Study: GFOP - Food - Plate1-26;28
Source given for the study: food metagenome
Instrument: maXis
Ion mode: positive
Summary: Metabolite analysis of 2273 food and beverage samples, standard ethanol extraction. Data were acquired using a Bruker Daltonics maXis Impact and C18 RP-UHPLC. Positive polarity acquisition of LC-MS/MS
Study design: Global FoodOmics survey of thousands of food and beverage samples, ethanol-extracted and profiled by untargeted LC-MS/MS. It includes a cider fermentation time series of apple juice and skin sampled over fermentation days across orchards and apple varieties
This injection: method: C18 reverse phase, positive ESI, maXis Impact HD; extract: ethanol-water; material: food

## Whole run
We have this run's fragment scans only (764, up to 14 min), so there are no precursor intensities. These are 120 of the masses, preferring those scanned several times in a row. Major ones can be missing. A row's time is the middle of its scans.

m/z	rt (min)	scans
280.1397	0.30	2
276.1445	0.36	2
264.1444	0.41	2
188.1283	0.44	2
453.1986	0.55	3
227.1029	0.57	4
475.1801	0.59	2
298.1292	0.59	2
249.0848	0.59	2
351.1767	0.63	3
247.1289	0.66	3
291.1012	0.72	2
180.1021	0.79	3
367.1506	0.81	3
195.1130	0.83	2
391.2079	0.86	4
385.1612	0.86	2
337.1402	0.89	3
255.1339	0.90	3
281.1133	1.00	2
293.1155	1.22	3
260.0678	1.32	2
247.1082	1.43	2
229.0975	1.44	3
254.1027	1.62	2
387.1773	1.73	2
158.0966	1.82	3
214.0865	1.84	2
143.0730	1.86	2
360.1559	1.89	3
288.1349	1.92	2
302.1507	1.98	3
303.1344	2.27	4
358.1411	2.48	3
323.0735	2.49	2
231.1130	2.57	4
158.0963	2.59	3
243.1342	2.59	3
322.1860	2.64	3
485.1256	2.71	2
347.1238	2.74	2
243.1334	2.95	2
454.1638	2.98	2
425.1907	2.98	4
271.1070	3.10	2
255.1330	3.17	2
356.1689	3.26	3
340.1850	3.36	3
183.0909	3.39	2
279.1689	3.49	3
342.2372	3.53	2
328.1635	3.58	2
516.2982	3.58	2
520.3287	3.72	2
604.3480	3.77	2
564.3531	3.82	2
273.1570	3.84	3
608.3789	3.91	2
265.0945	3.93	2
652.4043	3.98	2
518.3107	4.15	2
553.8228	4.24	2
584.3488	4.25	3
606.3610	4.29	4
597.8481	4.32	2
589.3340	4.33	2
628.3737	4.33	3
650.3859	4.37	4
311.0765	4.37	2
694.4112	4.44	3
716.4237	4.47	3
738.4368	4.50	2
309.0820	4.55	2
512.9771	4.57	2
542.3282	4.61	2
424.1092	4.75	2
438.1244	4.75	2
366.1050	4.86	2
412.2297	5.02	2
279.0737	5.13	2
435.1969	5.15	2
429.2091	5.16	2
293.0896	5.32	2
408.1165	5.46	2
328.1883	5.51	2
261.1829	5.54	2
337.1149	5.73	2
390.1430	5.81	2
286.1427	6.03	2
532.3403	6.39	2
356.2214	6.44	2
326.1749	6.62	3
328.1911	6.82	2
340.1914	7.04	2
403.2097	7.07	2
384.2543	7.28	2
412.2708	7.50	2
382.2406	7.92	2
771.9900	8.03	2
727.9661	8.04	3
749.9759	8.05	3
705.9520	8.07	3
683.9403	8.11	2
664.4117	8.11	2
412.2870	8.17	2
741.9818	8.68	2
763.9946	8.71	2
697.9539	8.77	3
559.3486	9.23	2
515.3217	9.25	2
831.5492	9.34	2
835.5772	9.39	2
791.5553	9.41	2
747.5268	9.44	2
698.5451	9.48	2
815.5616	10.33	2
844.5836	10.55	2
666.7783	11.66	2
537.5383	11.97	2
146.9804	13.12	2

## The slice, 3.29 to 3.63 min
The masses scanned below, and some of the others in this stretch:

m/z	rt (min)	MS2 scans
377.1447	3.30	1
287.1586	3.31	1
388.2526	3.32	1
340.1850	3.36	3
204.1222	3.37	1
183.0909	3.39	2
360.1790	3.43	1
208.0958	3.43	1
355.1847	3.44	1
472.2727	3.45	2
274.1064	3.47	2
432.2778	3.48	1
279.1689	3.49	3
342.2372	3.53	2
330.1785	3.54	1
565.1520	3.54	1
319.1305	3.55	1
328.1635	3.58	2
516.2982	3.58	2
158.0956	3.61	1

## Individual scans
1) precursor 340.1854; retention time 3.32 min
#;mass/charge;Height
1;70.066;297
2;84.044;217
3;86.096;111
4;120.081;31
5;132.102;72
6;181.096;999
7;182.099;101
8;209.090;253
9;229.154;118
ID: Likely formula C16H25N3O5 ([M+H]+, ion C16H26N3O5+). Likely class: Polypeptides.
Peaks: 229.154: C11H21N2O3+ (loss of C5H5NO2) | 209.090: C10H13N2O3+ (loss of C6H13NO2) | 181.096: C9H13N2O2+ (loss of C7H13NO3) | 132.102: C6H14NO2+ | 86.096: C5H12N+ | 84.044: C4H6NO+ | 70.066: C4H8N+
Possible structures for C16H25N3O5 [M+H]+ (probability): CCC(C)C(NC(=O)C1CCCN1C(=O)C1CCC(=O)N1)C(=O)O (in silico): 6% | CC(C)CC(NC(=O)C1CCCN1C(=O)C1CCC(=O)N1)C(=O)O (in silico): 4% | something else: 90%

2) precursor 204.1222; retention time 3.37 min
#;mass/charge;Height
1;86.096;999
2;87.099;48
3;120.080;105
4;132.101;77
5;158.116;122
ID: Ion formula C9H18NO4+; adduct and structure open. Likely class: Carboxylic acids and derivatives.
Peaks: 158.116: C8H16NO2+ (loss of CH2O2) | 132.101: C6H14NO2+ (loss of C3H4O2) | 120.080: C8H10N+ | 86.096: C5H12N+ (loss of C4H6O4)

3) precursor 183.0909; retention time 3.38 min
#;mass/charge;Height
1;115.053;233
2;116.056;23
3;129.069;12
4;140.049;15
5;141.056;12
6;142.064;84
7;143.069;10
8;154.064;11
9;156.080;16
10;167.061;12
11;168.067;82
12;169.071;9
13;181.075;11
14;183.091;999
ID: C12H10N2, seen as [M+H]+. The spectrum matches Harman, Cc1nccc2c1[nH]c1ccccc12 (MSI level 2). Class: Alkaloids and derivatives > Harmala alkaloids.
Peaks: 183.091: precursor | 167.061: C11H7N2+ (loss of CH4) | 156.080: C11H10N+ (loss of HCN) | 154.064: C11H8N+ (loss of CH3N) | 142.064: C10H8N+ (loss of C2H3N) | 140.049: C10H6N+ (loss of C2H5N) | 129.069: C10H9+ (loss of C2H2N2) | 115.053: C9H7+ (loss of C3H4N2)

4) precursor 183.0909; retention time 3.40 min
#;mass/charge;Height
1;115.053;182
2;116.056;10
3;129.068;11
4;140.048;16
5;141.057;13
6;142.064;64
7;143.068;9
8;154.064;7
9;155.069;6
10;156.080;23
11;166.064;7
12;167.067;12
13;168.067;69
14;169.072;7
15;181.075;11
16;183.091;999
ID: Ion formula C12H11N2+; adduct and structure open. Likely class: Harmala alkaloids.
Peaks: 183.091: precursor | 156.080: C11H10N+ (loss of HCN) | 142.064: C10H8N+ (loss of C2H3N) | 140.048: C10H6N+ (loss of C2H5N) | 115.053: C9H7+ (loss of C3H4N2)

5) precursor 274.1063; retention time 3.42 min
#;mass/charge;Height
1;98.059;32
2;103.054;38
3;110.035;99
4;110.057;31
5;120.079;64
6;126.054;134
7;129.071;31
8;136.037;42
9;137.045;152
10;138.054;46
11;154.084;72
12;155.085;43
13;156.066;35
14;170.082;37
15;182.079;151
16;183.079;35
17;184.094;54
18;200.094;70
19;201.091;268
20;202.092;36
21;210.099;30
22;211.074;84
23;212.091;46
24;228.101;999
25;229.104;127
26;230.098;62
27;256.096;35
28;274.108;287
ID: Likely formula C15H15NO4 ([M+H]+, ion C15H16NO4+). Likely class: Carboxylic acids and derivatives.
Peaks: 274.108: precursor | 228.101: C14H14NO2+ (loss of CH2O2) | 211.074: C14H11O2+ (loss of CH5NO2) | 201.091: C13H13O2+ (loss of C2H3NO2) | 182.079: C9H12NO3+ (loss of C6H4O) | 155.085: C12H11+ (loss of C3H5NO4) | 138.054: C7H8NO2+ (loss of C8H8O2) | 126.054: C6H8NO2+ (loss of C9H8O2) | 120.079: C8H10N+ (loss of C7H6O4)
Possible structures for C15H15NO4 [M+H]+ (probability): 2-(3,4-dihydroxyanilino)-3-phenylpropanoic acid, O=C(O)C(Cc1ccccc1)Nc1ccc(O)c(O)c1: 11% | O=C(O)C(Cc1ccccc1)Nc1cc(O)cc(O)c1 (in silico): 6% | something else: 83%

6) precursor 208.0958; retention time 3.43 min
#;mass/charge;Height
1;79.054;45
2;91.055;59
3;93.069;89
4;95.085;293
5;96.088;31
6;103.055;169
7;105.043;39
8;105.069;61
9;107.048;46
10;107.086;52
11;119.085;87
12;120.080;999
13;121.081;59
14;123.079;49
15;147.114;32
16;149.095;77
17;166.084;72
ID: C11H13NO3, [M+H]+: N-acetylphenylalanine or an isomer (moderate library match). CC(=O)NC(Cc1ccccc1)C(=O)O. Compound class: Organic acids and derivatives / Carboxylic acids and derivatives.
Peaks: 120.080: C8H10N+ (loss of C3H4O3) | 107.048: C7H7O+ (loss of C4H7NO2) | 103.055: C8H7+ (loss of C3H7NO3) | 93.069: C7H9+ (loss of C4H5NO3) | 91.055: C7H7+ (loss of C4H7NO3) | 79.054: C6H7+ (loss of C5H7NO3)

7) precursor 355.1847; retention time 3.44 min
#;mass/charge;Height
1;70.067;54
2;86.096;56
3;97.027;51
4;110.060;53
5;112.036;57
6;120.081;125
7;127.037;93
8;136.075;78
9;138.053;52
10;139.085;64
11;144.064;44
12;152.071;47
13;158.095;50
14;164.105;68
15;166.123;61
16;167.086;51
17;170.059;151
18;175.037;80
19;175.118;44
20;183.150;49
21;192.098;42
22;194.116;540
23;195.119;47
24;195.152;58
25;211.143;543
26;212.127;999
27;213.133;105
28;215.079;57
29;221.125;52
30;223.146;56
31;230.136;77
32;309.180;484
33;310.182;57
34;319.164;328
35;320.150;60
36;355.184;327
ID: Ion formula C17H27N2O6+; adduct and structure open.
Peaks: 355.184: precursor | 320.150: C17H22NO5+ (loss of H2O + NH3) | 319.164: C17H23N2O4+ (loss of 2 H2O) | 309.180: C16H25N2O4+ (loss of CH2O2) | 223.146: C12H19N2O2+ (loss of C5H8O4) | 212.127: C11H18NO3+ (loss of C6H9NO3) | 211.143: C11H19N2O2+ (loss of C6H8O4) | 194.116: C11H16NO2+ (loss of C6H11NO4) | 183.150: C10H19N2O+ (loss of C7H8O5) | 170.059: C11H8NO+ | 167.086: C13H11+ | 166.123: C10H16NO+ (loss of C7H11NO5) | 164.105: C10H14NO+ (loss of C7H13NO5) | 152.071: C8H10NO2+ | 144.064: C6H10NO3+ | 136.075: C8H10NO+ | 127.037: C6H7O3+ | 120.081: C8H10N+ | 110.060: C6H8NO+ | 86.096: C5H12N+
Possible structures for C17H26N2O6 [M+H]+ (probability): CC(C)CC1C(=O)N2CCCC2C2(O)OC(C(=O)O)(C(C)C)C(=O)N12: 14% | O=C(O)CC=CCC(=O)NCCCCCNC(=O)CC=CCC(=O)O (in silico): 3% | something else: 83%

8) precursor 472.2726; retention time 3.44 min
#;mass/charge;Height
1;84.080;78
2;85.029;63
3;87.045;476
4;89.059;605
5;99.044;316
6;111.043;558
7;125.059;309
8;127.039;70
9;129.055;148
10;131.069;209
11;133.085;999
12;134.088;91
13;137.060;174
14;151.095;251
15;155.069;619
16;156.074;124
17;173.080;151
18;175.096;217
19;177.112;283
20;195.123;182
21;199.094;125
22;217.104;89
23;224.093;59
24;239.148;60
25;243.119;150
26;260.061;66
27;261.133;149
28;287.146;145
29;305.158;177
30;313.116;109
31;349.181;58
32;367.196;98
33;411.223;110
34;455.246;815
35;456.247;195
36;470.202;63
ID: Likely formula C20H38O11 ([M+NH4]+, ion C20H42NO11+).
Peaks: 455.246: C20H39O11+ (loss of NH3) | 411.223: C18H35O10+ (loss of C2H7NO) | 367.196: C16H31O9+ (loss of C4H11NO2) | 313.116: C11H21O10+ (loss of C9H21NO) | 260.061: C6H14NO10+ | 243.119: C19H15+ | 239.148: C10H23O6+ | 224.093: C11H14NO4+ | 195.123: C8H19O5+ | 177.112: C8H17O4+ | 175.096: C8H15O4+ | 173.080: C8H13O4+ | 155.069: C8H11O3+ | 137.060: C8H9O2+ | 133.085: C6H13O3+ | 131.069: C6H11O3+ | 129.055: C6H9O3+ | 127.039: C6H7O3+ | 125.059: C7H9O2+ | 111.043: C6H7O2+ | 99.044: C5H7O2+ | 89.059: C4H9O2+ | 87.045: C4H7O2+ | 85.029: C4H5O2+
Possible structures for C20H38O11 [M+NH4]+ (probability): OCCOCCOCCOCCOC1COC2C(OCCOCCOCCO)COC12 (in silico): 12% | OCCOCCOCCOCCOC=COC=COCCOCCOCCOCCO (in silico): 3% | something else: 85%

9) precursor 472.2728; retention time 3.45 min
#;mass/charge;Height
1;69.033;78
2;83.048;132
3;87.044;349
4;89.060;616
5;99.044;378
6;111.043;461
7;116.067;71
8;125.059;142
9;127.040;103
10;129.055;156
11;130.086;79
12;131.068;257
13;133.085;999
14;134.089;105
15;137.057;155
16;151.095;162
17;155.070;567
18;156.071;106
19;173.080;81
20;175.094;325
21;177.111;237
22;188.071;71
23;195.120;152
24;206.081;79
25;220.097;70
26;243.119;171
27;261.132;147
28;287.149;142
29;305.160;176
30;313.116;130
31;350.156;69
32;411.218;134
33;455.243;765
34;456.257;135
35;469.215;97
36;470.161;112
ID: Likely formula C20H38O11 ([M+NH4]+, ion C20H42NO11+).
Peaks: 220.097: C12H14NO3+ | 206.081: C11H12NO3+ | 188.071: C11H10NO2+ | 177.111: C8H17O4+ | 173.080: C8H13O4+ | 155.070: C8H11O3+ | 151.095: C6H15O4+ | 133.085: C6H13O3+ | 129.055: C6H9O3+ | 127.040: C6H7O3+ | 125.059: C7H9O2+ | 111.043: C6H7O2+ | 99.044: C5H7O2+ | 89.060: C4H9O2+ | 87.044: C4H7O2+ | 83.048: C5H7O+ | 69.033: C4H5O+
Possible structures for C20H38O11 [M+NH4]+ (probability): OCCOCCOCCOCCOC1COC2C(OCCOCCOCCO)COC12 (in silico): 12% | OCCOCCOCCOCCOC=COC=COCCOCCOCCOCCO (in silico): 3% | something else: 85%

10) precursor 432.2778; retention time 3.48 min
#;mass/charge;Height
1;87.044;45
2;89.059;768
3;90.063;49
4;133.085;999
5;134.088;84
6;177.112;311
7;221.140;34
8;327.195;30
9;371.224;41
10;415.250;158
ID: [M+NH4]+ of C18H38O10, probably Nonaethylene glycol, OCCOCCOCCOCCOCCOCCOCCOCCOCCO. Likely class: Organooxygen compounds.
Peaks: 415.250: C18H39O10+ (loss of NH3) | 177.112: C8H17O4+ (piece *CCOCCOCCOCCO) | 133.085: C6H13O3+ (piece *CCOCCOCCO) | 89.059: C4H9O2+ (piece *CCOCCO) | 87.044: C4H7O2+
Possible structures for C18H38O10 [M+NH4]+ (probability): Nonaethylene glycol, OCCOCCOCCOCCOCCOCCOCCOCCOCCO: 86% | something else: 14%

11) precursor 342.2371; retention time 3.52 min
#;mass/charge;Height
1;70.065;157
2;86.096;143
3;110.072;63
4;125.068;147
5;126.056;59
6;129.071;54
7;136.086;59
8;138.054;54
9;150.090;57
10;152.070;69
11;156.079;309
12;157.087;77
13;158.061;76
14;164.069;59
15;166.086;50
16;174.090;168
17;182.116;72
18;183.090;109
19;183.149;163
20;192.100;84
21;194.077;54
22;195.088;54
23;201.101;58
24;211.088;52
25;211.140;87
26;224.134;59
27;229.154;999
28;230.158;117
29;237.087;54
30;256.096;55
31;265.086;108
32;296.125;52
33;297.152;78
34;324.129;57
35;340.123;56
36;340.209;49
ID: Tentatively diprotin A, CCC(C)C(N)C(=O)N1CCCC1C(=O)NC(C(=O)O)C(C)CC or a related isomer (C17H31N3O4, [M+H]+).
Peaks: 229.154: C11H21N2O3+ (loss of C6H11NO) | 183.149: C10H19N2O+ (loss of C7H13NO3) | 183.090: C12H11N2+ | 182.116: C10H16NO2+ (loss of C7H16N2O2) | 174.090: C11H12NO+ | 166.086: C9H12NO2+ (loss of C8H20N2O2) | 164.069: C9H10NO2+ | 158.061: C10H8NO+ | 157.087: C8H13O3+ (loss of C9H19N3O) | 152.070: C8H10NO2+ (loss of C9H22N2O2) | 150.090: C9H12NO+ (loss of C8H20N2O3) | 138.054: C7H8NO2+ | 136.086: C7H10N3+ | 129.071: C10H9+ | 126.056: C6H8NO2+ | 110.072: C5H8N3+ | 86.096: C5H12N+ | 70.065: C4H8N+
Possible structures for C17H31N3O4 [M+H]+ (probability): diprotin A, CCC(C)C(N)C(=O)N1CCCC1C(=O)NC(C(=O)O)C(C)CC: 37% | Ile-Pro-Leu, CCC(C)C(N)C(=O)N1CCCC1C(=O)NC(CC(C)C)C(=O)O: 8% | Leu-Pro-Ile, CCC(C)C(NC(=O)C1CCCN1C(=O)C(N)CC(C)C)C(=O)O: 4% | CCC(C)C(N)C(=O)N1CCCC1C(=O)NC(C(=O)OC)C(C)C (in silico): 3% | something else: 48%

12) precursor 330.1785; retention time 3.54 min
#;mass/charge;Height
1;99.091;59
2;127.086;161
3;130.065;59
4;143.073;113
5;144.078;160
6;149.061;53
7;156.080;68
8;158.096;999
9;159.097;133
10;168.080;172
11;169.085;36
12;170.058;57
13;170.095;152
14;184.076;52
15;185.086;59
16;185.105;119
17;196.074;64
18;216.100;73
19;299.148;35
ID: Likely formula C18H23N3O3 ([M+H]+, ion C18H24N3O3+). Likely class: Harmala alkaloids.
Peaks: 196.074: C13H10NO+ (loss of C5H14N2O2) | 184.076: C12H10NO+ (loss of C6H14N2O2) | 170.095: C12H12N+ (loss of C6H12N2O3) | 170.058: C11H8NO+ (loss of C7H16N2O2) | 168.080: C12H10N+ (loss of C6H14N2O3) | 158.096: C11H12N+ (loss of C7H12N2O3) | 156.080: C11H10N+ (loss of C7H14N2O3) | 149.061: C9H9O2+ (loss of C9H15N3O) | 130.065: C9H8N+ | 127.086: C6H11N2O+ | 99.091: C5H11N2+
Possible structures for C18H23N3O3 [M+H]+ (probability): CC1NC(C(=O)NC(C(=O)O)C(C)C)Cc2c1[nH]c1ccccc21 (in silico): 22% | something else: 78%

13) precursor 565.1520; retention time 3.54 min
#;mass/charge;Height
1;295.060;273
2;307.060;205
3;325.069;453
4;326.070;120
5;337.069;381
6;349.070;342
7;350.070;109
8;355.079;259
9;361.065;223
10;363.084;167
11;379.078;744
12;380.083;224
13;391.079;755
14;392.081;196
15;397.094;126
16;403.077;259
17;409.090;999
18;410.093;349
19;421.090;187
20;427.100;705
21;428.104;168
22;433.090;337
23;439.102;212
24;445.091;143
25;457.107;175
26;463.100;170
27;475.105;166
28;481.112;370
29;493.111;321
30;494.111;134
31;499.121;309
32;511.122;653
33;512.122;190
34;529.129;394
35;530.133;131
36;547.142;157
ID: Ion formula C26H29O14+; adduct and structure open. Likely class: Flavonoids.
Peaks: 547.142: C26H27O13+ (loss of H2O) | 529.129: C26H25O12+ (loss of 2 H2O) | 511.122: C26H23O11+ (loss of 3 H2O) | 499.121: C25H23O11+ | 493.111: C26H21O10+ | 481.112: C25H21O10+ | 463.100: C25H19O9+ | 445.091: C25H17O8+ | 439.102: C23H19O9+ | 433.090: C24H17O8+ | 427.100: C22H19O9+ (loss of C4H10O5) | 421.090: C23H17O8+ | 397.094: C21H17O8+ (loss of C5H12O6) | 361.065: C10H17O14+ | 355.079: C19H15O7+ | 337.069: C19H13O6+ | 325.069: C18H13O6+ | 307.060: C18H11O5+ | 295.060: C17H11O5+

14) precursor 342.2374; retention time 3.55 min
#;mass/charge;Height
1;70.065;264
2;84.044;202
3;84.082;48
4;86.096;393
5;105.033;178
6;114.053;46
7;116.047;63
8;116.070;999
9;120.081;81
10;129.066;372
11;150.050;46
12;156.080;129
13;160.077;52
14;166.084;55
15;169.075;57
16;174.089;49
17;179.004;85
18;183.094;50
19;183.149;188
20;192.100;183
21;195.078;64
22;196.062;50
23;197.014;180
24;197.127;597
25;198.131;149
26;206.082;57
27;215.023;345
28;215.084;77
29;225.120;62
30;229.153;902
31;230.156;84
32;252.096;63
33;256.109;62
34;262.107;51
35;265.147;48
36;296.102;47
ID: Likely formula C17H31N3O4 ([M+H]+, ion C17H32N3O4+).
Peaks: 229.153: C11H21N2O3+ (loss of C6H11NO) | 197.127: C10H17N2O2+ (loss of C7H15NO2) | 183.149: C10H19N2O+ (loss of C7H13NO3) | 169.075: C11H9N2+ | 156.080: C11H10N+ | 150.050: C3H8N3O4+ (loss of C14H24) | 129.066: C5H9N2O2+ | 120.081: C8H10N+ | 116.070: C5H10NO2+ | 114.053: C5H8NO2+ | 105.033: C7H5O+ | 86.096: C5H12N+ | 84.082: C5H10N+ | 84.044: C4H6NO+ | 70.065: C4H8N+

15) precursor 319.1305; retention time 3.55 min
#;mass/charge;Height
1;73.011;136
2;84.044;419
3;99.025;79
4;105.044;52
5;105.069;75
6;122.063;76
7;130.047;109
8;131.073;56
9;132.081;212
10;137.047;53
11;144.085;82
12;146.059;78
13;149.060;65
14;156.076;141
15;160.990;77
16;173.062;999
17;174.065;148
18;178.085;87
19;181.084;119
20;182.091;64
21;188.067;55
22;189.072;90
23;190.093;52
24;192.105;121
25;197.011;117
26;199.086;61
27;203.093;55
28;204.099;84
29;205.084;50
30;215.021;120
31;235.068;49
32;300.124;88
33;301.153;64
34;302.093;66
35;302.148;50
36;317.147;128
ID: Likely formula C13H22N2O5S ([M+H]+, ion C13H23N2O5S+). This scan alone may not settle the call.
Peaks: 205.084: C12H13O3+ | 203.093: C9H15O5+ (loss of C4H8N2S) | 199.086: C12H11N2O+ | 192.105: C8H18NO2S+ (loss of C5H5NO3) | 189.072: C12H13S+ | 181.084: C5H13N2O5+ (loss of C8H10S) | 178.085: C10H12NO2+ | 173.062: C8H13O2S+ (loss of C5H10N2O3) | 160.990: C5H5O4S+ (loss of C8H18N2O) | 149.060: C9H9O2+ | 146.059: C9H8NO+ | 144.085: C7H14NS+ (loss of C6H9NO5) | 132.081: C9H10N+ | 122.063: C4H12NOS+ (loss of C9H11NO4) | 105.069: C8H9+ | 105.044: C6H5N2+ | 84.044: C4H6NO+ | 73.011: C3H5S+
Possible structures for C13H22N2O5S [M+H]+ (probability): C=CCSCC(NC(=O)CCC(N)C(=O)OCC)C(=O)O (in silico): 14% | something else: 86%

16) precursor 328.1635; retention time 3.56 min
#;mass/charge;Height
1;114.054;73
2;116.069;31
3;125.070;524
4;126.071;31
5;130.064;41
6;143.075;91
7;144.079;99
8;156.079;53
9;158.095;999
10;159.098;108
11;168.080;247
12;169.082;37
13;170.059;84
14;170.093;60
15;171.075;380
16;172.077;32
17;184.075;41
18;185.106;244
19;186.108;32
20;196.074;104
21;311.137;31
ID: Likely formula C18H21N3O3 ([M+H]+, ion C18H22N3O3+). Likely class: Harmala alkaloids.
Peaks: 196.074: C13H10NO+ (loss of C5H12N2O2) | 185.106: C12H13N2+ (loss of C6H9NO3) | 184.075: C12H10NO+ (loss of C6H12N2O2) | 171.075: C7H11N2O3+ (loss of C11H11N) | 170.093: C7H12N3O2+ (loss of C11H10O) | 170.059: C11H8NO+ (loss of C7H14N2O2) | 168.080: C12H10N+ (loss of C6H12N2O3) | 158.095: C11H12N+ (loss of C7H10N2O3) | 144.079: C10H10N+ (loss of C8H12N2O3) | 130.064: C9H8N+ (loss of C9H14N2O3) | 125.070: C6H9N2O+ | 114.054: C5H8NO2+
Possible structures for C18H21N3O3 [M+H]+ (probability): CC1NC(C(=O)N2CCCC2C(=O)O)Cc2c1[nH]c1ccccc21 (in silico): 17% | something else: 83%

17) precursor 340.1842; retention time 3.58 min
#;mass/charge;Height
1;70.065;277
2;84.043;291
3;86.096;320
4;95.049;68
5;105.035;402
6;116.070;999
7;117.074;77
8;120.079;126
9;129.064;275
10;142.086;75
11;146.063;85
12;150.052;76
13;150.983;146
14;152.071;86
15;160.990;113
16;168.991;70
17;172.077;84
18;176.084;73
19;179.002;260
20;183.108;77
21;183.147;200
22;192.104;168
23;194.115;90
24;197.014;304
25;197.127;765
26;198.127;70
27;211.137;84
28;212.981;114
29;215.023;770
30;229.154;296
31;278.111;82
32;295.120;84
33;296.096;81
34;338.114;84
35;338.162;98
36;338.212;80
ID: Small ions: 116.070 C5H10NO2+, 86.096 C5H12N+, 70.065 C4H8N+. No confident formula. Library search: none.

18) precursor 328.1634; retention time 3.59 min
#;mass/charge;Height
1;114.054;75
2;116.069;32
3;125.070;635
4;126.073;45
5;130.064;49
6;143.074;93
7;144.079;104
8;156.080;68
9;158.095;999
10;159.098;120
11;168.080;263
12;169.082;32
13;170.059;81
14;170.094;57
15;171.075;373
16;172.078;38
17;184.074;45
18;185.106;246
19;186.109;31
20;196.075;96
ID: Likely formula C18H21N3O3 ([M+H]+, ion C18H22N3O3+). Likely class: Harmala alkaloids.
Peaks: 196.075: C13H10NO+ (loss of C5H12N2O2) | 185.106: C12H13N2+ (loss of C6H9NO3) | 171.075: C7H11N2O3+ (loss of C11H11N) | 170.059: C11H8NO+ (loss of C7H14N2O2) | 168.080: C12H10N+ (loss of C6H12N2O3) | 158.095: C11H12N+ (loss of C7H10N2O3) | 156.080: C11H10N+ (loss of C7H12N2O3) | 130.064: C9H8N+ (loss of C9H14N2O3) | 125.070: C6H9N2O+ | 114.054: C5H8NO2+
Possible structures for C18H21N3O3 [M+H]+ (probability): CC1NC(C(=O)N2CCCC2C(=O)O)Cc2c1[nH]c1ccccc21 (in silico): 17% | something else: 83%

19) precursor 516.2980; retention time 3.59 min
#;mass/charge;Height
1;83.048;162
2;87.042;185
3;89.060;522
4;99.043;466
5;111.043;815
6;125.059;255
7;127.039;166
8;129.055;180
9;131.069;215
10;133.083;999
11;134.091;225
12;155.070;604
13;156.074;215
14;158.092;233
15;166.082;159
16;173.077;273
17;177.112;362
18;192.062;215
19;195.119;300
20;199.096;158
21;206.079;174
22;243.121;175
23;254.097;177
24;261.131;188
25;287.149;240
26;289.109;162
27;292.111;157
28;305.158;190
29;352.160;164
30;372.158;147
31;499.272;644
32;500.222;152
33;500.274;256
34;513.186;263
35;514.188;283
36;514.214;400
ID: Tentative composition C22H46NO12+. This scan alone may not settle the call.
Peaks: 499.272: C22H43O12+ (loss of NH3) | 261.131: C12H21O6+ | 243.121: C12H19O5+ | 199.096: C10H15O4+ | 177.112: C8H17O4+ | 155.070: C8H11O3+ | 129.055: C6H9O3+ | 127.039: C6H7O3+ | 125.059: C7H9O2+ | 111.043: C6H7O2+ | 99.043: C5H7O2+ | 89.060: C4H9O2+ | 83.048: C5H7O+

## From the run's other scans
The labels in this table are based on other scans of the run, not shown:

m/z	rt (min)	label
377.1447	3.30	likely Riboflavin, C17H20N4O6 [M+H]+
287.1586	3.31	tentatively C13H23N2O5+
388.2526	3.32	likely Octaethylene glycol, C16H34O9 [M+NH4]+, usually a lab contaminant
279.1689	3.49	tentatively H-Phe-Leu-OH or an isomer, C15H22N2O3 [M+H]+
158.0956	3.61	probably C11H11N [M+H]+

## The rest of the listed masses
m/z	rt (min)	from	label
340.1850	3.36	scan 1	probably C16H25N3O5 [M+H]+
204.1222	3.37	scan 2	C9H18NO4+
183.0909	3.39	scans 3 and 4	putatively Harman, C12H10N2 [M+H]+
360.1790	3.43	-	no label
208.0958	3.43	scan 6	tentatively N-acetylphenylalanine or an isomer, C11H13NO3 [M+H]+
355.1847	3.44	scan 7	C17H27N2O6+
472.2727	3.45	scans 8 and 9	probably C20H38O11 [M+NH4]+, in a PEG-type series, so probably a contaminant
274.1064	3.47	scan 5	probably C15H15NO4 [M+H]+
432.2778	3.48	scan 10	likely Nonaethylene glycol, C18H38O10 [M+NH4]+, usually a lab contaminant
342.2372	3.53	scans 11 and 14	tentatively diprotin A or an isomer, C17H31N3O4 [M+H]+
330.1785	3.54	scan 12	probably C18H23N3O3 [M+H]+
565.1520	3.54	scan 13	C26H29O14+
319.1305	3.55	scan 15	probably C13H22N2O5S [M+H]+
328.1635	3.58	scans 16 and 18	probably C18H21N3O3 [M+H]+
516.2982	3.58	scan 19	tentatively C22H46NO12+, in a PEG-type series, so probably a contaminant